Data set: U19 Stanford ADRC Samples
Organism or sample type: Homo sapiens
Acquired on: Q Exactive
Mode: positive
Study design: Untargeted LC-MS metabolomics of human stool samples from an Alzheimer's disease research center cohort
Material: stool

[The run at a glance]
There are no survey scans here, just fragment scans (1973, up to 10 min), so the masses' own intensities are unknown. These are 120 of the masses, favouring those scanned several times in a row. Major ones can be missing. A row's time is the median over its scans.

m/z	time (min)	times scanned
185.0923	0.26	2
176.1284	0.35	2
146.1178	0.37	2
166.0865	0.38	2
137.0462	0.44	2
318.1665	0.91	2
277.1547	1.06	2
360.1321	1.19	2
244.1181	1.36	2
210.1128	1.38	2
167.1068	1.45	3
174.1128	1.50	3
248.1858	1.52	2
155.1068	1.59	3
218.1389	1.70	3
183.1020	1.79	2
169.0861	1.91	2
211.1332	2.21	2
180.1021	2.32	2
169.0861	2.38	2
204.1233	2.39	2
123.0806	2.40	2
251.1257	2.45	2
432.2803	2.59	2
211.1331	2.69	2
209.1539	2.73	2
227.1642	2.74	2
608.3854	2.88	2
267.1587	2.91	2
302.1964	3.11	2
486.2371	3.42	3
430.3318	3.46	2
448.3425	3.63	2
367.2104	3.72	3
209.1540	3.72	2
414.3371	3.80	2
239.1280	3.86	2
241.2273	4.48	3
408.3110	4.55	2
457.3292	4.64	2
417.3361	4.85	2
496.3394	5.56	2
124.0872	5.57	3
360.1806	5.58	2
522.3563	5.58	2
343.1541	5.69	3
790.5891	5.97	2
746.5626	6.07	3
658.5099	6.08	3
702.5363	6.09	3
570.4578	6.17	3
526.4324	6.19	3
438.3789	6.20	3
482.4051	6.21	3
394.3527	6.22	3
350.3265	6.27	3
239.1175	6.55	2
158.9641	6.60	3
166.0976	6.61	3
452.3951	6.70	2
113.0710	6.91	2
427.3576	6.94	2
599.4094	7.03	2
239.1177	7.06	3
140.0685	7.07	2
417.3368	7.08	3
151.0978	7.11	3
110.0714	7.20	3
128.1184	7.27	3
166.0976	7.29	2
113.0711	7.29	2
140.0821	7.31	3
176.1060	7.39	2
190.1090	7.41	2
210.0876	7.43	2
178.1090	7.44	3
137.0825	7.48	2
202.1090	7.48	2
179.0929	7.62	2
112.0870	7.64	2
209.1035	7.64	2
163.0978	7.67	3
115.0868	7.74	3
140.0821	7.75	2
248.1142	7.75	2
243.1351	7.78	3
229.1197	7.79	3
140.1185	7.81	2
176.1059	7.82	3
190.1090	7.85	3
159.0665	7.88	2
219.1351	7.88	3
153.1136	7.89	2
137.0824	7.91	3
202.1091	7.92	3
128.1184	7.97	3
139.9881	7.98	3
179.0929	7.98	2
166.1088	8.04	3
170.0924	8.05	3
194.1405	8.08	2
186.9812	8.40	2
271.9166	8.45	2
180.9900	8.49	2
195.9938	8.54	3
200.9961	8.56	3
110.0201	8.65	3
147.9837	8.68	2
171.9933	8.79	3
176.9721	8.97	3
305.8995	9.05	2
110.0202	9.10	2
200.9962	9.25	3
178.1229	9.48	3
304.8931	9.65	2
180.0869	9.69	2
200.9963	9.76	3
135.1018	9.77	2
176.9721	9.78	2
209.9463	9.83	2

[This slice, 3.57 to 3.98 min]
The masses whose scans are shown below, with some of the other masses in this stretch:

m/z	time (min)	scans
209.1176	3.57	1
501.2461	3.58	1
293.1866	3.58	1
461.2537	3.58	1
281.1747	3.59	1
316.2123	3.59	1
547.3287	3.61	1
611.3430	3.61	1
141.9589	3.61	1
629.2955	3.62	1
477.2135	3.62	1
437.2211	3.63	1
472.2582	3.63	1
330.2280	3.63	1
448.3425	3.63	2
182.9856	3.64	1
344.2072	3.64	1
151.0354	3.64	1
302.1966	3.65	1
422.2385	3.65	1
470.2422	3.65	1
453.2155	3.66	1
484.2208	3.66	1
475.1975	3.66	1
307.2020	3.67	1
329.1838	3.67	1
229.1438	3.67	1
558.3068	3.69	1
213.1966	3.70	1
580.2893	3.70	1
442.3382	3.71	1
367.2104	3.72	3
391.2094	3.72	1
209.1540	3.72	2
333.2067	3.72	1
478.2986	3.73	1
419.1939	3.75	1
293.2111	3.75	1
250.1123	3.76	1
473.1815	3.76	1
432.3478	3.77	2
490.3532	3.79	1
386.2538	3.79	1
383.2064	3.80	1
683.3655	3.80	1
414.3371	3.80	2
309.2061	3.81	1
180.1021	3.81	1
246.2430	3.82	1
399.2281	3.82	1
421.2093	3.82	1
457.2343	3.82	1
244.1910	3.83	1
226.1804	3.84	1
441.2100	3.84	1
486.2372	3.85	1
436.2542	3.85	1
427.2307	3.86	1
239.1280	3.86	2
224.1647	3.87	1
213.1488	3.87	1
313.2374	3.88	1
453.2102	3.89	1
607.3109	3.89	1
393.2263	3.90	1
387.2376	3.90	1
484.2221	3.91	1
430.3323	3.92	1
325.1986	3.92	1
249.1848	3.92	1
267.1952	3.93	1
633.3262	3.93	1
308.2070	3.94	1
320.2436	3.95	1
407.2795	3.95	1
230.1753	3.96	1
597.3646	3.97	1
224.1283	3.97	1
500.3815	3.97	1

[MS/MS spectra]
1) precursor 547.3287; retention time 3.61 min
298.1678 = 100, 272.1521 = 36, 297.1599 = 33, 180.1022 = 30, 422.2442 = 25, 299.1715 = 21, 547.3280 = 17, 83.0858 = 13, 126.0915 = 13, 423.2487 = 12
Tentative composition C32H43N4O4+. A better scan would help confirm this. Confidence 0.72.
Peak formulas, by exact mass:
- 83.0858 = C6H11+
- 126.0915 = C7H12NO+
- 180.1022 = C10H14NO2+
- 272.1521 = C16H20N2O2+•
- 297.1599 = C18H21N2O2+
- 298.1678 = C18H22N2O2+•
- 422.2442 = C25H32N3O3+
- 547.3280 = C32H43N4O4+ (precursor)

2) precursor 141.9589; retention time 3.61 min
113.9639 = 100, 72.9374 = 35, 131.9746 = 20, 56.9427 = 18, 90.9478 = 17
Likely inorganic or metal-containing ion. Confidence 0.80.

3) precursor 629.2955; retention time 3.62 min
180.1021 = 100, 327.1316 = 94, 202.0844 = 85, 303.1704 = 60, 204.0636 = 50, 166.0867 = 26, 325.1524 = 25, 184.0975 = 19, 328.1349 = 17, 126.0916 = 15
Tentative composition C33H42N4NaO7+. Confidence 0.56.
Peak formulas, by exact mass:
- 126.0916 = C7H12NO+
- 166.0867 = C9H12NO2+
- 180.1021 = C10H14NO2+
- 184.0975 = C9H14NO3+
- 202.0844 = C10H13NNaO2+
- 204.0636 = C9H11NNaO3+
- 303.1704 = C17H23N2O3+

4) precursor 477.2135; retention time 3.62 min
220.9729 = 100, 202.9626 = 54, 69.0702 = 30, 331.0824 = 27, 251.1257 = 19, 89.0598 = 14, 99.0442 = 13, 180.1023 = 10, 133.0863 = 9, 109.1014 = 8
Ion C20H38NaO9S+, likely [M+Na]+ of C20H38O9S; structure open. Confidence 0.86.
Peak formulas, by exact mass:
- 69.0702 = C5H9+
- 89.0598 = C4H9O2+
- 99.0442 = C5H7O2+
- 109.1014 = C8H13+
- 133.0863 = C6H13O3+
- 202.9626 = C4H4NaO6S+
- 220.9729 = C4H6NaO7S+
- 251.1257 = C12H20NaO4+
- 331.0824 = C12H20NaO7S+

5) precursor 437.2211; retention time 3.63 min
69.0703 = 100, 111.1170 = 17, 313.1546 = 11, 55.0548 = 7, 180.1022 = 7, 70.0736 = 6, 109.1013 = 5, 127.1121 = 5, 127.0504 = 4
Low-mass fragments fit 111.1170 C8H15+, 109.1013 C8H13+, 69.0703 C5H9+, 55.0548 C4H7+. No formula scored well. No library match.

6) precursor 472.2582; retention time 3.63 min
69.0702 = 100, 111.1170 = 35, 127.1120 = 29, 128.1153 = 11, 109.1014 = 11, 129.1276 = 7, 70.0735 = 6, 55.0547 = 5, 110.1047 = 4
Appears at about the same time as scan 4, and together they fit one molecule, C20H38O9S, as [M+Na]+ there and [M+NH4]+ here. Going by this scan only: Low-mass fragments fit 129.1276 C8H17O+, 127.1120 C8H15O+, 111.1170 C8H15+, 109.1014 C8H13+, 69.0702 C5H9+. Formula candidates: C20H44NO7P2+, score 0.34. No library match.

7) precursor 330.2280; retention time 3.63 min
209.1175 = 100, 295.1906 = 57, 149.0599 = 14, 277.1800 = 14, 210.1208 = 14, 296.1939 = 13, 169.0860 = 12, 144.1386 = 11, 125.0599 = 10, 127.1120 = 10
Ion C17H32NO5+, likely [M+NH4]+ of C17H28O5; structure open.

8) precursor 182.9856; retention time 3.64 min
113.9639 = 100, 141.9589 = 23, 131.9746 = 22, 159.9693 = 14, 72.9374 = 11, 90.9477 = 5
Likely inorganic or metal-containing ion. Confidence 0.80.

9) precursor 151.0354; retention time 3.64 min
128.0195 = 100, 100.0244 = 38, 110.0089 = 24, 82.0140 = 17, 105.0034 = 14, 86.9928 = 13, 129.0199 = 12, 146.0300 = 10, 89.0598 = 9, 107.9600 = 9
Probably not a sample metabolite as such: magnesium adduct ion, MgC5H7N2O2+. Confidence 0.79.

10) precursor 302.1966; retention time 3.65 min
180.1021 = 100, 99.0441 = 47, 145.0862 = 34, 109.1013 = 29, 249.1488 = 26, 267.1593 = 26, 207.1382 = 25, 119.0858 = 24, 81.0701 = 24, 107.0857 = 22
Ion C15H28NO5+, likely [M+NH4]+ of C15H24O5; structure open. Confidence 0.74.
Peak formulas, by exact mass:
- 81.0701 = C6H9+
- 99.0441 = C5H7O2+
- 107.0857 = C8H11+
- 109.1013 = C8H13+
- 119.0858 = C9H11+
- 145.0862 = C7H13O3+
- 207.1382 = C13H19O2+
- 249.1488 = C15H21O3+
- 267.1593 = C15H23O4+

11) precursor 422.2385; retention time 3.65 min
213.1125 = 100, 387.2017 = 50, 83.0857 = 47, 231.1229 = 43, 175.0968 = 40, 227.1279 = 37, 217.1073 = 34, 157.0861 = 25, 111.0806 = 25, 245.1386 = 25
Tentative composition C19H36NO9+.
Peak formulas, by exact mass:
- 83.0857 = C6H11+
- 111.0806 = C7H11O+
- 157.0861 = C8H13O3+
- 175.0968 = C8H15O4+
- 213.1125 = C11H17O4+
- 217.1073 = C10H17O5+
- 227.1279 = C12H19O4+
- 231.1229 = C11H19O5+
- 245.1386 = C12H21O5+
- 387.2017 = C19H31O8+

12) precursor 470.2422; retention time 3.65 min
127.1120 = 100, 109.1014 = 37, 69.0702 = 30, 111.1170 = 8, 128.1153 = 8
Tentative composition C20H40NO9S+. This ion alone may not settle the call. Confidence 0.75.
Peak formulas, by exact mass:
- 69.0702 = C5H9+
- 109.1014 = C8H13+
- 111.1170 = C8H15+
- 127.1120 = C8H15O+

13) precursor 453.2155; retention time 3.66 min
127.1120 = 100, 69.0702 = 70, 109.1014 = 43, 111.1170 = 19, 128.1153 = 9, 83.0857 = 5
Tentative composition C20H37O9S+. This ion alone may not settle the call. Confidence 0.75.
Peak formulas, by exact mass:
- 69.0702 = C5H9+
- 83.0857 = C6H11+
- 109.1014 = C8H13+
- 111.1170 = C8H15+
- 127.1120 = C8H15O+

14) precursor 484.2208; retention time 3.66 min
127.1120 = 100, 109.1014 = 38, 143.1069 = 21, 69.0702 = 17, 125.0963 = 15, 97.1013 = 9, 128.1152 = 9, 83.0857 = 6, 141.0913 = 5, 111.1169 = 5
Low-mass fragments fit 143.1069 C8H15O2+, 141.0913 C8H13O2+, 127.1120 C8H15O+, 125.0963 C8H13O+, 109.1014 C8H13+, 97.1013 C7H13+, 83.0857 C6H11+, 69.0702 C5H9+. Formula candidates: C22H35N3O7P+, score 0.27. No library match.

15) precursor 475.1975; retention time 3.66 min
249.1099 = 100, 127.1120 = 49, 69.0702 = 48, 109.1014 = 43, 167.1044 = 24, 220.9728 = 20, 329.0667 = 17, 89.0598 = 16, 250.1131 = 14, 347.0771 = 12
Tentative composition C20H36NaO9S+. Confidence 0.76.
Peak formulas, by exact mass:
- 69.0702 = C5H9+
- 89.0598 = C4H9O2+
- 109.1014 = C8H13+
- 127.1120 = C8H15O+
- 167.1044 = C8H16NaO2+
- 220.9728 = C4H6NaO7S+
- 249.1099 = C12H18NaO4+
- 329.0667 = C12H18NaO7S+
- 347.0771 = C12H20NaO8S+

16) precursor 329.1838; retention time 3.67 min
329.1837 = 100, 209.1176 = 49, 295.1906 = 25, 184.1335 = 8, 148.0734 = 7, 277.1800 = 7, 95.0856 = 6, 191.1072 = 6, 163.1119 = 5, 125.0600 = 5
Tentative composition C17H26N2NaO3+. This ion alone may not settle the call. Confidence 0.69.
Peak formulas, by exact mass:
- 95.0856 = C7H11+
- 125.0600 = C7H9O2+
- 148.0734 = C7H11NNaO+
- 163.1119 = C11H15O+
- 184.1335 = C10H18NO2+
- 191.1072 = C12H15O2+
- 209.1176 = C12H17O3+
- 277.1800 = C17H25O3+
- 329.1837 = C17H26N2NaO3+ (precursor)

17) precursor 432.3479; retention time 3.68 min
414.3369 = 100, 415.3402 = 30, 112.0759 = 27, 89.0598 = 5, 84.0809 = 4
[M+H]+ of C27H45NO3; a weak lead is CC1CNC2C(C)C3C(CC4C5CCC6CC(O)CCC6(C)C5CCC43C)OC2(O)C1 or something close to it. Confidence 0.51. Likely class: Steroids and steroid derivatives.
Candidates for C27H45NO3 [M+H]+, with the chance of each:
- CC1CNC2C(C)C3C(CC4C5CCC6CC(O)CCC6(C)C5CCC43C)OC2(O)C1: 0.35
- CC1CNC2(CC1O)OC1CC3C4CCC5CC(O)CCC5(C)C4CCC3(C)C1C2C: 0.06
- Peimine, CC1CCC2N(C1)CC1C3CC4C(CC(O)C5CC(O)CCC54C)C3CCC1C2(C)O: 0.03
- none of these: 0.56
Peak formulas, by exact mass:
- 84.0809 = C5H10N+
- 112.0759 = C6H10NO+
- 414.3369 = C27H44NO2+

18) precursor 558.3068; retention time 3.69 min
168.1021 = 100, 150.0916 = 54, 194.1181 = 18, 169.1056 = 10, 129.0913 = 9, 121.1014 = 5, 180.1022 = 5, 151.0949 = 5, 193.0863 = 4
Formula candidates: C31H44NO8+, score 0.73. Under C31H44NO8+: fragment formulas: 194.1181 C11H16NO2+, 193.0863 C11H13O3+, 180.1022 C10H14NO2+, 168.1021 C9H14NO2+, 150.0916 C9H12NO+, 129.0913 C7H13O2+, 121.1014 C9H13+. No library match.

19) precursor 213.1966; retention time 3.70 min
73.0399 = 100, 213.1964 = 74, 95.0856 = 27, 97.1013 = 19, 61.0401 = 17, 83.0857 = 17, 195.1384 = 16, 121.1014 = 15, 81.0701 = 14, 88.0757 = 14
Ion C12H25N2O+, likely [M+H]+ of C12H24N2O; structure open. Confidence 0.83.
Peak formulas, by exact mass:
- 73.0399 = C2H5N2O+
- 81.0701 = C6H9+
- 83.0857 = C6H11+
- 88.0757 = C4H10NO+
- 95.0856 = C7H11+
- 97.1013 = C7H13+
- 121.1014 = C9H13+
- 213.1964 = C12H25N2O+ (precursor)

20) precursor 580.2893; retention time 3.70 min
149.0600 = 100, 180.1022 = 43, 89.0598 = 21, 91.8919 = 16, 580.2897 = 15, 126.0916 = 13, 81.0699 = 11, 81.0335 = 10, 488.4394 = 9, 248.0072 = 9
Low-mass fragments fit 126.0916 C7H12NO+, 89.0598 C4H9O2+, 81.0699 C6H9+, 81.0335 C5H5O+. No formula scored well. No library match.

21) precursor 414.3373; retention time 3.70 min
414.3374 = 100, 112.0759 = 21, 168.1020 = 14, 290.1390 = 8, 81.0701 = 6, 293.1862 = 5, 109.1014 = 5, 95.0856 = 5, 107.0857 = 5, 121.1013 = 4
Comes out with scan 17, and the two masses fit one molecule, C27H45NO3, as [M+H]+ there and [M+H-H2O]+ here. That would make the ion C27H44NO2+.
Candidates for C27H43NO2 [M+H]+, with the chance of each:
- CC1C=CC2(NC1)OC1CC3C4CCC5CC(O)CCC5(C)C4CCC3(C)C1C2C (in silico): 0.07
- CC1CN=C(C(=O)C(C)C2CCC3C4CCC5CC(O)CCC5(C)C4CCC23C)C1: 0.05
- CC1CNC2=C(C1)OC1CC3C4CCC5CC(O)CCC5(C)C4CCC3(C)C1C2C: 0.04
- none of these: 0.84
Peak formulas, by exact mass:
- 81.0701 = C6H9+
- 95.0856 = C7H11+
- 107.0857 = C8H11+
- 109.1014 = C8H13+
- 112.0759 = C6H10NO+
- 121.1013 = C9H13+
- 168.1020 = C9H14NO2+
- 414.3374 = C27H44NO2+ (precursor)

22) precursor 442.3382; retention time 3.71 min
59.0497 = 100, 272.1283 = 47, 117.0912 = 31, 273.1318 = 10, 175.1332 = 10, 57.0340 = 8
Likely PPG (7), CC(O)COC(C)COC(C)COC(C)COC(C)COC(C)COC(C)CO (C21H44O8, [M+NH4]+). Confidence 0.84. Likely class: Organooxygen compounds.
Candidates for C21H44O8 [M+NH4]+, with the chance of each:
- PPG (7), CC(O)COC(C)COC(C)COC(C)COC(C)COC(C)COC(C)CO: 0.84
- none of these: 0.16
Peak formulas, by exact mass:
- 57.0340 = C3H5O+
- 59.0497 = C3H7O+
- 117.0912 = C6H13O2+
- 175.1332 = C9H19O3+

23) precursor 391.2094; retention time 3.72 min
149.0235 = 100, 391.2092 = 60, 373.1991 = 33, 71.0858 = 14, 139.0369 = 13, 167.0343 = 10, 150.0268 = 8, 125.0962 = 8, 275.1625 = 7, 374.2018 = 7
Ion C20H32NaO6+, likely [M+Na]+ of C20H32O6; structure open. Confidence 0.99.
Peak formulas, by exact mass:
- 71.0858 = C5H11+
- 125.0962 = C8H13O+
- 139.0369 = C5H8NaO3+
- 149.0235 = C8H5O3+
- 167.0343 = C8H7O4+
- 275.1625 = C15H24NaO3+
- 373.1991 = C20H30NaO5+
- 391.2092 = C20H32NaO6+ (precursor)

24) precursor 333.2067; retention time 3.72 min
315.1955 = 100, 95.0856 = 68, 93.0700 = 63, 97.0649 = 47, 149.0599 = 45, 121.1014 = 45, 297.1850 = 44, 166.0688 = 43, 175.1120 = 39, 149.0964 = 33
Composition C20H29O4+; not identified further. Confidence 1.00.
Peak formulas, by exact mass:
- 93.0700 = C7H9+
- 95.0856 = C7H11+
- 97.0649 = C6H9O+
- 121.1014 = C9H13+
- 149.0599 = C9H9O2+
- 149.0964 = C10H13O+
- 175.1120 = C12H15O+
- 297.1850 = C20H25O2+
- 315.1955 = C20H27O3+

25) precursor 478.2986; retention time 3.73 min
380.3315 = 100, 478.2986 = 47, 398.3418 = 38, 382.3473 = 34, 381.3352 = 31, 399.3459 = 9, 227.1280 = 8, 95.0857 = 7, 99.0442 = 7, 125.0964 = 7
Tentative composition C27H44NO4S+. Confidence 0.63.
Peak formulas, by exact mass:
- 95.0857 = C7H11+
- 99.0442 = C5H7O2+
- 125.0964 = C8H13O+
- 227.1280 = C12H19O4+
- 380.3315 = C27H42N+
- 382.3473 = C27H44N+
- 398.3418 = C27H44NO+
- 478.2986 = C27H44NO4S+ (precursor)

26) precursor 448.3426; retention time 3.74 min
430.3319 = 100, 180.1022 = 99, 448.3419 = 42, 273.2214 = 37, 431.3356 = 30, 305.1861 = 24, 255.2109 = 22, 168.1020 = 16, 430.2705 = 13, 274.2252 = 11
Composition C27H46NO4+; not identified further. Confidence 0.99. Likely class: Steroids and steroid derivatives.
Peak formulas, by exact mass:
- 168.1020 = C9H14NO2+
- 180.1022 = C10H14NO2+
- 255.2109 = C19H27+
- 273.2214 = C19H29O+
- 430.3319 = C27H44NO3+
- 448.3419 = C27H46NO4+ (precursor)

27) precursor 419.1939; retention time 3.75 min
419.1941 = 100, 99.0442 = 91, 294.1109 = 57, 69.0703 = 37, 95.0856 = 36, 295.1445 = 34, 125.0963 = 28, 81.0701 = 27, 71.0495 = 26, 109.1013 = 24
Tentative composition C23H28N2NaO4+. This ion alone may not settle the call. Confidence 0.67.
Peak formulas, by exact mass:
- 69.0703 = C5H9+
- 71.0495 = C4H7O+
- 81.0701 = C6H9+
- 95.0856 = C7H11+
- 99.0442 = C5H7O2+
- 109.1013 = C8H13+
- 125.0963 = C8H13O+
- 294.1109 = C16H17NNaO3+
- 295.1445 = C18H19N2O2+
- 419.1941 = C23H28N2NaO4+ (precursor)

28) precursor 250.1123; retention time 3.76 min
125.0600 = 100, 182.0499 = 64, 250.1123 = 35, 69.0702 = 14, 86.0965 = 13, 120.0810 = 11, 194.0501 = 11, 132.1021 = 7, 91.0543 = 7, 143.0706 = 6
Composition C11H16N5S+; not identified further. A better scan would help confirm this. Confidence 0.96.
Peak formulas, by exact mass:
- 69.0702 = C5H9+
- 86.0965 = C5H12N+
- 91.0543 = C7H7+
- 120.0810 = C8H10N+
- 182.0499 = C6H8N5S+
- 194.0501 = C7H8N5S+
- 250.1123 = C11H16N5S+ (precursor)

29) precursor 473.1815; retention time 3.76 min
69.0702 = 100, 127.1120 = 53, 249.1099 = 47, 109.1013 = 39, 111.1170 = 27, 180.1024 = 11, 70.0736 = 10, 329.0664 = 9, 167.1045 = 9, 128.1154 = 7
Ion C20H34NaO9S+, likely [M+Na]+ of C20H34O9S; structure open. Confidence 0.77.
Peak formulas, by exact mass:
- 69.0702 = C5H9+
- 109.1013 = C8H13+
- 111.1170 = C8H15+
- 127.1120 = C8H15O+
- 167.1045 = C8H16NaO2+
- 249.1099 = C12H18NaO4+
- 329.0664 = C12H18NaO7S+

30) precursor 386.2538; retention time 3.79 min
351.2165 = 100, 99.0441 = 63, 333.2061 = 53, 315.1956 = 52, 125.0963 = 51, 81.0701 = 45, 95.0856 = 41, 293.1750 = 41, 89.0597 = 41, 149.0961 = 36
Appears at about the same time as scan 23, and together they fit one molecule, C20H32O6, as [M+Na]+ there and [M+NH4]+ here. That would make the ion C20H36NO6+.
Peak formulas, by exact mass:
- 81.0701 = C6H9+
- 89.0597 = C4H9O2+
- 95.0856 = C7H11+
- 99.0441 = C5H7O2+
- 125.0963 = C8H13O+
- 149.0961 = C10H13O+
- 293.1750 = C17H25O4+
- 315.1956 = C20H27O3+
- 333.2061 = C20H29O4+
- 351.2165 = C20H31O5+

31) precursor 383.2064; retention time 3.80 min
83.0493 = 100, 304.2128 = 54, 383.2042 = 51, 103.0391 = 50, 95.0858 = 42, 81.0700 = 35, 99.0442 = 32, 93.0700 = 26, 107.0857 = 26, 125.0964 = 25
Low-mass fragments fit 125.0964 C8H13O+, 107.0857 C8H11+, 103.0391 C4H7O3+, 99.0442 C5H7O2+, 95.0858 C7H11+, 93.0700 C7H9+, 83.0493 C5H7O+, 81.0700 C6H9+. No formula scored well. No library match.

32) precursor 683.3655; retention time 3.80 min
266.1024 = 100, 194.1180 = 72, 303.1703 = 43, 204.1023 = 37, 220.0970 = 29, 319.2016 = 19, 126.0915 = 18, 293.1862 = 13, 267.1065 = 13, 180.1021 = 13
Low-mass fragments fit 126.0915 C7H12NO+. No formula scored well. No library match.

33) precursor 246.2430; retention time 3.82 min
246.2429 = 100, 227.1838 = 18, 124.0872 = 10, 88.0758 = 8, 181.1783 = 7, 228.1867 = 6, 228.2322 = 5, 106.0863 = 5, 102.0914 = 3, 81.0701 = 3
Composition C14H32NO2+; not identified further.

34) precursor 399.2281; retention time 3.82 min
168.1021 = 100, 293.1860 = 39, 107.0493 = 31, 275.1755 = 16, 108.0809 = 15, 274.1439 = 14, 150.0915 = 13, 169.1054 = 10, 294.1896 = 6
Ion C23H31N2O4+, likely [M+H]+ of C23H30N2O4; structure open. Confidence 0.85.
Peak formulas, by exact mass:
- 107.0493 = C7H7O+
- 108.0809 = C7H10N+
- 150.0915 = C9H12NO+
- 168.1021 = C9H14NO2+
- 274.1439 = C16H20NO3+
- 275.1755 = C16H23N2O2+
- 293.1860 = C16H25N2O3+

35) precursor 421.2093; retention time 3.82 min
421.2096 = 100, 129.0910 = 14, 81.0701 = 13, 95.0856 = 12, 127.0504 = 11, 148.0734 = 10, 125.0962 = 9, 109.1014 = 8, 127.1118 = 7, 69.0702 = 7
Elutes with scan 34, and the two masses fit one molecule, C23H30N2O4, as [M+H]+ there and [M+Na]+ here. So this ion is probably C23H30N2NaO4+.
Peak formulas, by exact mass:
- 69.0702 = C5H9+
- 81.0701 = C6H9+
- 95.0856 = C7H11+
- 109.1014 = C8H13+
- 125.0962 = C8H13O+
- 127.0504 = C5H7N2O2+
- 127.1118 = C8H15O+
- 129.0910 = C7H13O2+
- 148.0734 = C7H11NNaO+
- 421.2096 = C23H30N2NaO4+ (precursor)

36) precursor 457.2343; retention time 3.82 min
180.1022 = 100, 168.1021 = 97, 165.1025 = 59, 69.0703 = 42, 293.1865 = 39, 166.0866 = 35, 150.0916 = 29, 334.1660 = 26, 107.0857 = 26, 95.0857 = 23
Tentative composition C25H33N2O6+. A better scan would help confirm this. Confidence 0.79.
Peak formulas, by exact mass:
- 69.0703 = C5H9+
- 95.0857 = C7H11+
- 107.0857 = C8H11+
- 150.0916 = C9H12NO+
- 165.1025 = C9H13N2O+
- 166.0866 = C9H12NO2+
- 168.1021 = C9H14NO2+
- 180.1022 = C10H14NO2+
- 293.1865 = C16H25N2O3+
- 334.1660 = C18H24NO5+

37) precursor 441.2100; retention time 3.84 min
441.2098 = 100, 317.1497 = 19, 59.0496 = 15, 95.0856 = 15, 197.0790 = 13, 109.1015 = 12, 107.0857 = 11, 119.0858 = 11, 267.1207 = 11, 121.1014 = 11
Ion C20H34NaO9+, likely [M+Na]+ of C20H34O9; structure open. A better scan would help confirm this. Confidence 0.87.
Peak formulas, by exact mass:
- 59.0496 = C3H7O+
- 95.0856 = C7H11+
- 107.0857 = C8H11+
- 109.1015 = C8H13+
- 119.0858 = C9H11+
- 121.1014 = C9H13+
- 197.0790 = C8H14NaO4+
- 267.1207 = C12H20NaO5+
- 441.2098 = C20H34NaO9+ (precursor)

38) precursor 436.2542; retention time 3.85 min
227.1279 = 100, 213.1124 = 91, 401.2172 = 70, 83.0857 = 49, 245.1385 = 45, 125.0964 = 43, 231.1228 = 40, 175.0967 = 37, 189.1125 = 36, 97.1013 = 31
Comes out with scan 37, and together they fit one molecule, C20H34O9, as [M+Na]+ there and [M+NH4]+ here. So this ion is probably C20H38NO9+.
Peak formulas, by exact mass:
- 83.0857 = C6H11+
- 97.1013 = C7H13+
- 125.0964 = C8H13O+
- 175.0967 = C8H15O4+
- 189.1125 = C9H17O4+
- 213.1124 = C11H17O4+
- 227.1279 = C12H19O4+
- 231.1228 = C11H19O5+
- 245.1385 = C12H21O5+
- 401.2172 = C20H33O8+

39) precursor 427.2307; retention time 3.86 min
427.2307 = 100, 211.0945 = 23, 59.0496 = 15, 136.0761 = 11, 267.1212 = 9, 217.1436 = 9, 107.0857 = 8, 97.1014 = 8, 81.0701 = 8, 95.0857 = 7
Tentative composition C20H36NaO8+.
Peak formulas, by exact mass:
- 59.0496 = C3H7O+
- 81.0701 = C6H9+
- 95.0857 = C7H11+
- 97.1014 = C7H13+
- 107.0857 = C8H11+
- 211.0945 = C9H16NaO4+
- 217.1436 = C11H21O4+
- 267.1212 = C12H20NaO5+
- 427.2307 = C20H36NaO8+ (precursor)

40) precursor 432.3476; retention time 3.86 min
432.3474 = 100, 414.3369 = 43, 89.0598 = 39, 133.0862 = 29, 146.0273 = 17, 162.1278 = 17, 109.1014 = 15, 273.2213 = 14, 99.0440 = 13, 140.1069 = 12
Composition C27H46NO3+; not identified further. Confidence 0.98.
Peak formulas, by exact mass:
- 99.0440 = C5H7O2+
- 109.1014 = C8H13+
- 140.1069 = C8H14NO+
- 162.1278 = C11H16N+
- 273.2213 = C19H29O+
- 414.3369 = C27H44NO2+
- 432.3474 = C27H46NO3+ (precursor)

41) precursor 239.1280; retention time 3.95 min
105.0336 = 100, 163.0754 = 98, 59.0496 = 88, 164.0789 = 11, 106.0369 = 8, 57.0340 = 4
Ion C13H19O4+, likely [M+H]+ of C13H18O4; structure open. Confidence 0.99. Likely class: Benzene and substituted derivatives.
Candidates for C13H18O4 [M+H]+, with the chance of each:
- 1-(1-hydroxypropan-2-yloxy)propan-2-yl benzoate, CC(CO)OCC(C)OC(=O)c1ccccc1: 0.05
- 3-(3-hydroxypropoxy)propyl benzoate, O=C(OCCCOCCCO)c1ccccc1: 0.04
- 1-(2-hydroxypropoxy)propan-2-yl benzoate, CC(O)COCC(C)OC(=O)c1ccccc1: 0.03
- none of these: 0.88
Peak formulas, by exact mass:
- 57.0340 = C3H5O+
- 59.0496 = C3H7O+
- 105.0336 = C7H5O+
- 163.0754 = C10H11O2+

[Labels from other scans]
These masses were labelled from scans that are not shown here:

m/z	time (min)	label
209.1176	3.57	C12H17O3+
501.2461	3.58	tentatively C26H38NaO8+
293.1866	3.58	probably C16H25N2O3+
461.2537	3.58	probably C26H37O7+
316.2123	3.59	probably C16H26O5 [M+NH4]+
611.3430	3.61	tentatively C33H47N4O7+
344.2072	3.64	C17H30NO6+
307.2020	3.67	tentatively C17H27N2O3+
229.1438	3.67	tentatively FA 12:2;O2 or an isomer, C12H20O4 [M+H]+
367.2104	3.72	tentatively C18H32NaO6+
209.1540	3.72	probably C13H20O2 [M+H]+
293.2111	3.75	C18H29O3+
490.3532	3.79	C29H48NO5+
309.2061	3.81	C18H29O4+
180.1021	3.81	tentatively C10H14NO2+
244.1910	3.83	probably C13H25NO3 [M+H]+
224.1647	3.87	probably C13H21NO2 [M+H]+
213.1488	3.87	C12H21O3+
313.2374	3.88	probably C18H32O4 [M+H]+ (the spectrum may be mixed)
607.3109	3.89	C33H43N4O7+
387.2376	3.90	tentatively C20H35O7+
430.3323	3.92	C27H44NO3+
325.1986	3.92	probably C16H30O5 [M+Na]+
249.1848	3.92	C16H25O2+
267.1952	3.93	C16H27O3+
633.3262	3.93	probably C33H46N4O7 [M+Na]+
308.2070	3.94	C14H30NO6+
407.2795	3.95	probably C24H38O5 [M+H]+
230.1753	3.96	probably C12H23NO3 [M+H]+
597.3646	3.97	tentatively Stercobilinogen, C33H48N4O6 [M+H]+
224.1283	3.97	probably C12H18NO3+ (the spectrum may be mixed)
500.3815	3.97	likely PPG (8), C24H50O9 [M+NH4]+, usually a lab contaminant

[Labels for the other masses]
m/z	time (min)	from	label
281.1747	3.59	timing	probably [M+H-H2O]+ of the molecule that gives 316.2123 (C16H26O5)
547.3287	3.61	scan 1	tentatively C32H43N4O4+
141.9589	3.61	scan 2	probably an inorganic or metal-containing ion
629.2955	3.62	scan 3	tentatively C33H42N4NaO7+
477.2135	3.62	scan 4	probably C20H38O9S [M+Na]+
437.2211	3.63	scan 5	unassigned
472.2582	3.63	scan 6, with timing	probably [M+NH4]+ of the molecule that gives 477.2135 (C20H38O9S)
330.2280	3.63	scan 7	probably C17H28O5 [M+NH4]+
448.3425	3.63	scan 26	C27H46NO4+
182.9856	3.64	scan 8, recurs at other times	probably an inorganic or metal-containing ion (perhaps background, or a peak's tail)
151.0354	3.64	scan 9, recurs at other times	probably a magnesium adduct ion (perhaps background, or a peak's tail)
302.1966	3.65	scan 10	probably C15H24O5 [M+NH4]+
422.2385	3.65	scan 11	tentatively C19H36NO9+
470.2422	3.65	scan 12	tentatively C20H40NO9S+
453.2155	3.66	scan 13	tentatively C20H37O9S+
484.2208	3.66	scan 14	unassigned
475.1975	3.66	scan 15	tentatively C20H36NaO9S+
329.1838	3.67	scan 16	tentatively C17H26N2NaO3+
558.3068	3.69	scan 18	unassigned
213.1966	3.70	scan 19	probably C12H24N2O [M+H]+
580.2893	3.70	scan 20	unassigned
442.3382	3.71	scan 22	likely PPG (7), C21H44O8 [M+NH4]+, usually a lab contaminant
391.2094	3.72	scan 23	probably C20H32O6 [M+Na]+
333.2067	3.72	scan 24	C20H29O4+
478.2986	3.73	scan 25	tentatively C27H44NO4S+
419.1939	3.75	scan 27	tentatively C23H28N2NaO4+
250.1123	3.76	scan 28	probably C11H16N5S+
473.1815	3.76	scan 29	probably C20H34O9S [M+Na]+
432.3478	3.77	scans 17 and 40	tentatively CC1CNC2C(C)C3C(CC4C5CCC6CC(O)CCC6(C)C5CCC43C)OC2(O)C1 or an isomer, C27H45NO3 [M+H]+
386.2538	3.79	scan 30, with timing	probably [M+NH4]+ of the molecule that gives 391.2094 (C20H32O6)
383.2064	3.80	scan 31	unassigned
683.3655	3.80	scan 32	unassigned
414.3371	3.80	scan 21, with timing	probably [M+H-H2O]+ of the molecule that gives 432.3478 (C27H45NO3)
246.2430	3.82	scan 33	probably C14H32NO2+
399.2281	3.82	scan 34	probably C23H30N2O4 [M+H]+
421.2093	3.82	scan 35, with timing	probably [M+Na]+ of the molecule that gives 399.2281 (C23H30N2O4)
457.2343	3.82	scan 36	tentatively C25H33N2O6+
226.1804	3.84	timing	probably [M+H-H2O]+ of the molecule that gives 244.1910 (C13H25NO3)
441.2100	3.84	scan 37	probably C20H34O9 [M+Na]+
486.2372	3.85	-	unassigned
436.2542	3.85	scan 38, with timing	probably [M+NH4]+ of the molecule that gives 441.2100 (C20H34O9)
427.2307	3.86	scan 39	tentatively C20H36NaO8+
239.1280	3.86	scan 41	probably C13H18O4 [M+H]+
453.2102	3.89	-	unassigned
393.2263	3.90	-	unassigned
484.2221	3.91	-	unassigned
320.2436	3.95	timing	probably [M+NH4]+ of the molecule that gives 325.1986 (C16H30O5)

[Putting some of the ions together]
- At 3.59 min, 2 masses probably come from one molecule, C16H26O5: 316.2123 [M+NH4]+ and 281.1747 [M+H-H2O]+.
- At 3.62 min, 2 masses probably come from one molecule, C20H38O9S: 477.2135 [M+Na]+ and 472.2582 [M+NH4]+.
- At 3.72 min, 2 masses probably come from one molecule, C20H32O6: 391.2094 [M+Na]+ and 386.2538 [M+NH4]+.
- At 3.77 min, 2 masses probably come from one molecule, tentatively CC1CNC2C(C)C3C(CC4C5CCC6CC(O)CCC6(C)C5CCC43C)OC2(O)C1 or an isomer (C27H45NO3): 432.3478 [M+H]+ and 414.3371 [M+H-H2O]+.
- At 3.82 min, 2 masses probably come from one molecule, C23H30N2O4: 399.2281 [M+H]+ and 421.2093 [M+Na]+.
- At 3.83 min, 2 masses probably come from one molecule, C13H25NO3: 244.1910 [M+H]+ and 226.1804 [M+H-H2O]+.
- At 3.84 min, 2 masses probably come from one molecule, C20H34O9: 441.2100 [M+Na]+ and 436.2542 [M+NH4]+.
- At 3.92 min, 2 masses probably come from one molecule, C16H30O5: 325.1986 [M+Na]+ and 320.2436 [M+NH4]+.